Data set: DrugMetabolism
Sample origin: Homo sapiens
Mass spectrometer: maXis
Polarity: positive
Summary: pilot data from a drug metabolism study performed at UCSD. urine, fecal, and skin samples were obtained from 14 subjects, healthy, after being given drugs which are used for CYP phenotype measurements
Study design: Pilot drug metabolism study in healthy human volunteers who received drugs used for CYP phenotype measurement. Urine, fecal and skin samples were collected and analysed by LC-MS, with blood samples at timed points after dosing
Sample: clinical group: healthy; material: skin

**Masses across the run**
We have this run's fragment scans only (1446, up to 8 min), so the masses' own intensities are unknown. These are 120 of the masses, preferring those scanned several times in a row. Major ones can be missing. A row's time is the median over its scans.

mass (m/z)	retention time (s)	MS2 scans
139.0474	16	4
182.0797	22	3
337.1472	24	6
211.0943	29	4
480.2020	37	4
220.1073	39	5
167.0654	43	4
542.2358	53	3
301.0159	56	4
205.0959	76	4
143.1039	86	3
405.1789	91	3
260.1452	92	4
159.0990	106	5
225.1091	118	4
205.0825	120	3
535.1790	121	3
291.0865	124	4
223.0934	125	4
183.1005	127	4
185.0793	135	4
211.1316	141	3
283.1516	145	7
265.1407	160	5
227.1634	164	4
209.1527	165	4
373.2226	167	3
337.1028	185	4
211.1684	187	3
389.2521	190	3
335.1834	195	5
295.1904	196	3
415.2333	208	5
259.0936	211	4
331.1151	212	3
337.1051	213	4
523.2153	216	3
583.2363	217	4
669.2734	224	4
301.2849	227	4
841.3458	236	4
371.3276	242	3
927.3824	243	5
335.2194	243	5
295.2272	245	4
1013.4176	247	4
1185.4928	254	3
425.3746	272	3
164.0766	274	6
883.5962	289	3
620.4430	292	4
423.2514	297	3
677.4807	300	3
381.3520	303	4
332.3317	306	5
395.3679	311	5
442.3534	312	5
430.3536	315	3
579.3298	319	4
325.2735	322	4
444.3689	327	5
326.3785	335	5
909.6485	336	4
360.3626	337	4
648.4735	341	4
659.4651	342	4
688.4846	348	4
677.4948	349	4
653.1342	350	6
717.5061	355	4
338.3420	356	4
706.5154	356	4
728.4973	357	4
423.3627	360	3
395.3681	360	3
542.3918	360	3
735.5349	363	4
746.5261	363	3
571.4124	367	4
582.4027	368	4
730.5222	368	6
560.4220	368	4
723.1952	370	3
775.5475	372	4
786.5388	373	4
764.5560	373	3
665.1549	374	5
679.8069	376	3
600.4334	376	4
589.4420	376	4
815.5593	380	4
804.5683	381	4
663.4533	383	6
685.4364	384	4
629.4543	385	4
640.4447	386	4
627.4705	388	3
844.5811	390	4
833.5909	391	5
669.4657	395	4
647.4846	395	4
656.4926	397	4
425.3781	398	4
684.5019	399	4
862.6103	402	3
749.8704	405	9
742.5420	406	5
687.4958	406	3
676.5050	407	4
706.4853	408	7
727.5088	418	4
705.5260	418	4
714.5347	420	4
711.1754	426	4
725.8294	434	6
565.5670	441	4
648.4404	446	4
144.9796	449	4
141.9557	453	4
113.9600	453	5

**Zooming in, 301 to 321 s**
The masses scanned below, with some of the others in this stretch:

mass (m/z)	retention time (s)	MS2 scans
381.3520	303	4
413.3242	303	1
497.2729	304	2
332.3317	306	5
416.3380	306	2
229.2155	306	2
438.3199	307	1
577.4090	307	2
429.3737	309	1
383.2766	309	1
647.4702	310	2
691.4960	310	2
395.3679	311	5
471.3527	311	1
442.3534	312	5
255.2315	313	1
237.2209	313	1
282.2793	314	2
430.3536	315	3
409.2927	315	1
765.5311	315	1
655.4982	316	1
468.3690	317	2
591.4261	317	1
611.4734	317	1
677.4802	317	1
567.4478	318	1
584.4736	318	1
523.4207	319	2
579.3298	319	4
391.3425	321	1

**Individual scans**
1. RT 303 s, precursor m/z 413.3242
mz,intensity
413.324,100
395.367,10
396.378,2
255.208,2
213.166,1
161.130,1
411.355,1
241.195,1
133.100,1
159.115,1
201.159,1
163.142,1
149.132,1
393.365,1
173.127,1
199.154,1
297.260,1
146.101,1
Ion formula probably C22H46NaO5+. Another ion of the same compound would help confirm this.

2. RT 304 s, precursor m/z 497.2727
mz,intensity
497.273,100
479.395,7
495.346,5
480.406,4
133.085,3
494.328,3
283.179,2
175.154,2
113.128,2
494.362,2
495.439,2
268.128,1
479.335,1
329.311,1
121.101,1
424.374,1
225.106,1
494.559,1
The ion is C24H42NaO9+. Another ion of the same compound would help confirm this.

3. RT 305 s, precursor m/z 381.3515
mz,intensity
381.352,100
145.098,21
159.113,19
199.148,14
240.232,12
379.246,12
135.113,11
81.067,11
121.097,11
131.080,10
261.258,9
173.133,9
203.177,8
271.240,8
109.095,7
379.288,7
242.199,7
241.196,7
Ion formula probably C28H45+.

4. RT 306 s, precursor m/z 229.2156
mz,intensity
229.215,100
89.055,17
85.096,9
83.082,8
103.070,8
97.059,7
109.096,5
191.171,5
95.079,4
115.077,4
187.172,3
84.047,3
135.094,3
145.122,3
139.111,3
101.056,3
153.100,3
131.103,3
Ion formula probably C14H29O2+.

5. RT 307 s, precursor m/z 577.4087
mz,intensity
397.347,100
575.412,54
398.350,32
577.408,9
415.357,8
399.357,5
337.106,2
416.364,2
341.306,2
Ion formula probably C34H57O7+. This scan alone may not settle the call.
Peak formulas, by exact mass:
- 577.408 = precursor
- 415.357 = C28H47O2+
- 399.357 = C28H47O+
- 397.347 = C28H45O+
Possible structures for C34H56O7 [M+H]+ (probability):
- CC1CCC2(CC3CC4C5CCC6CC(OC7OC(CO)C(O)C(O)C7O)CCC6(C)C5CCC4(C)C3C2C)OC1 (16%)
- CC(C)C(C)CCC(C)C1CCC2C3CC=C4CC(OC5OC(CO)C(O)C(O)C5O)CCC4(C)C3C(=O)CC12C (10%)
- something else (74%)

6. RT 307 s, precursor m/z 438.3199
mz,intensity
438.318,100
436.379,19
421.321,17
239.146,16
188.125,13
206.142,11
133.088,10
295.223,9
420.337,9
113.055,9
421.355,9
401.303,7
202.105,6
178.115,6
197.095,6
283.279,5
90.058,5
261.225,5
The ion is C23H45NNaO5+. Another ion of the same compound would help confirm this.

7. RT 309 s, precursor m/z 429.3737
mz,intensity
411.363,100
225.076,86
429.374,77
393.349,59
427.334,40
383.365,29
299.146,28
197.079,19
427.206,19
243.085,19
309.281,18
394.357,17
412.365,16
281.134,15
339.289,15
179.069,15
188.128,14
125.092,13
Ion formula probably C29H49O2+.

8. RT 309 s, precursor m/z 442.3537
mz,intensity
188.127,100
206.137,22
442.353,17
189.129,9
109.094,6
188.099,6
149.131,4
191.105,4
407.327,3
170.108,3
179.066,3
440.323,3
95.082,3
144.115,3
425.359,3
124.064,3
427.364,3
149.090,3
Ion formula probably C25H48NO5+.
Peak formulas, by exact mass:
- 442.353 = precursor
- 206.137 = C9H20NO4+
- 191.105 = C12H15O2+
- 188.127 = C9H18NO3+
- 149.131 = C11H17+

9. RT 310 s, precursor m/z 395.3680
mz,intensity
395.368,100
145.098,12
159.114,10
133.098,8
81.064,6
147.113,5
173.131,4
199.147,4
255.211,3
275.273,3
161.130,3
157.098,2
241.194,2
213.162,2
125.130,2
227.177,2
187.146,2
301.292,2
Ion formula probably C29H47+. This scan alone may not settle the call.

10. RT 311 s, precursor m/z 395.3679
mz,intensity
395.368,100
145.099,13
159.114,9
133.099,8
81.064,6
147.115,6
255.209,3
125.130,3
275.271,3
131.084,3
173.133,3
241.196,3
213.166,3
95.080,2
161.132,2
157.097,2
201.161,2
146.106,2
Ion formula probably C29H47+.
Peak formulas, by exact mass:
- 395.368 = precursor
- 275.271 = C20H35+
- 255.209 = C19H27+
- 241.196 = C18H25+
- 201.161 = C15H21+
- 173.133 = C13H17+
- 161.132 = C12H17+
- 159.114 = C12H15+
- 147.115 = C11H15+
- 145.099 = C11H13+
- 133.099 = C10H13+
- 131.084 = C10H11+
Possible structures (probability):
- Ikshusterol, CCC(CCC(C)C1CCC2C3C(O)C=C4CC(O)CCC4(C)C3CCC12C)C(C)C as [M+H-2H2O]+ (19%)
- Stigmast-4-ene-3,6-diol, CCC(CCC(C)C1CCC2C3CC(O)C4=CC(O)CCC4(C)C3CCC12C)C(C)C as [M+H-2H2O]+ (4%)
- CCC(CCC(C)C1CCC2C3C=CC4=CC=CCC4(C)C3CCC12C)C(C)C as [M+H]+ (4%)
- something else (73%)

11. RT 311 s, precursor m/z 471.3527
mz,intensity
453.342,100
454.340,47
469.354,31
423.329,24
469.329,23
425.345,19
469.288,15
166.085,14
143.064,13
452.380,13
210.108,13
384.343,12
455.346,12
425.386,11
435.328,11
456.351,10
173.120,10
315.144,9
Mass differences fit H2O to 453.342, 2 H2O to 435.328, CH2O2 to 425.345.

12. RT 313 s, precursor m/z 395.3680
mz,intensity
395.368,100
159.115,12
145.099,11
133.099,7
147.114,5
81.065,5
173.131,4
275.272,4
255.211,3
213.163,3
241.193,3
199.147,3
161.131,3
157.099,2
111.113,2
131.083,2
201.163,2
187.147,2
Ion formula probably C29H47+.

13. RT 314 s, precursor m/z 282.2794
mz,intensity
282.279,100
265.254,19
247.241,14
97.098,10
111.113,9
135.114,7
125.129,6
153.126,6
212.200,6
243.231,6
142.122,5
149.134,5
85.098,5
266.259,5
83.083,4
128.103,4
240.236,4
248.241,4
Probably FA 18:1 amide, C18H35NO, as [M+H]+.

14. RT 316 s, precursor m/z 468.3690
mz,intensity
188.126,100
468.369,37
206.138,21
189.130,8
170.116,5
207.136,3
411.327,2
Tentative formulas, best first: C27H50NO5+, score 0.80. Under C27H50NO5+: fragments: 206.138 C9H20NO4+, 188.126 C9H18NO3+, 170.116 C9H16NO2+.

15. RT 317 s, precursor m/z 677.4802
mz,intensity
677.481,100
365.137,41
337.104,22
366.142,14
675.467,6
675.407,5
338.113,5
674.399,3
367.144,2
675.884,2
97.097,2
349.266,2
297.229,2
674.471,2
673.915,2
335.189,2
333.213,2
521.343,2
Ion formula probably C34H70NaO11+. Another ion of the same compound would help confirm this.

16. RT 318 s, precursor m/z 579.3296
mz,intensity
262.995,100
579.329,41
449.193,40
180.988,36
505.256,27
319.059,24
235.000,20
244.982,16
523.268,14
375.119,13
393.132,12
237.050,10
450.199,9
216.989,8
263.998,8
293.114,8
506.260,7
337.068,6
Ion formula probably C28H52O10P+.
Peak formulas, by exact mass:
- 579.329 = precursor
- 523.268 = C24H44O10P+ (C4H8 lost)
- 505.256 = C24H42O9P+ (C4H10O lost)
- 449.193 = C20H34O9P+
- 393.132 = C16H26O9P+
- 337.068 = C12H18O9P+
- 244.982 = C8H6O7P+
- 237.050 = C8H14O6P+
- 216.989 = C7H6O6P+
- 180.988 = C4H6O6P+

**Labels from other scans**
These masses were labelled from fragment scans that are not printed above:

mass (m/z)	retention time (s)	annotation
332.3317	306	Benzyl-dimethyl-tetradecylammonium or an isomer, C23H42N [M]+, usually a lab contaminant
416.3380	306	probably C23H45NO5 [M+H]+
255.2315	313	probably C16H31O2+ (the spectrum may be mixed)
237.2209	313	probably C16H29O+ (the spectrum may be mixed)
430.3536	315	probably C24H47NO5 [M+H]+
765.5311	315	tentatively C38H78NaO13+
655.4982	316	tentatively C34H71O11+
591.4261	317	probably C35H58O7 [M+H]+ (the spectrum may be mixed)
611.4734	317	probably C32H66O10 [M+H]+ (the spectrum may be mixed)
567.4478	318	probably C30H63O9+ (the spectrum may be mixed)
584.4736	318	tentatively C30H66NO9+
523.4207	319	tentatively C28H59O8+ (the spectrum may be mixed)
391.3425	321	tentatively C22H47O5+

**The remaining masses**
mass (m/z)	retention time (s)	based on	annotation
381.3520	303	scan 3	tentatively C28H45+
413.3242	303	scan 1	tentatively C22H46NaO5+
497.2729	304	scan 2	probably C24H42NaO9+
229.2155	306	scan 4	tentatively C14H29O2+
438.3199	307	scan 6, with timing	probably [M+Na]+ of the molecule that gives 416.3380 (C23H45NO5)
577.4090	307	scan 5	tentatively C34H57O7+
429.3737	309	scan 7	tentatively C29H49O2+
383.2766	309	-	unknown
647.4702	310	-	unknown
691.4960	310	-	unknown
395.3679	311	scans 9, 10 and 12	tentatively C29H47+
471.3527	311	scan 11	unknown
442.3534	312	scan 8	tentatively C25H48NO5+
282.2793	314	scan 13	likely FA 18:1 amide, C18H35NO [M+H]+, usually a lab contaminant
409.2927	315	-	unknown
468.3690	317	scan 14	unknown
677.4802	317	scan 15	tentatively C34H70NaO11+
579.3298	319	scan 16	tentatively C28H52O10P+

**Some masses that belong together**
- At 306 s, 2 masses probably come from one molecule, C23H45NO5: 416.3380 [M+H]+ and 438.3199 [M+Na]+.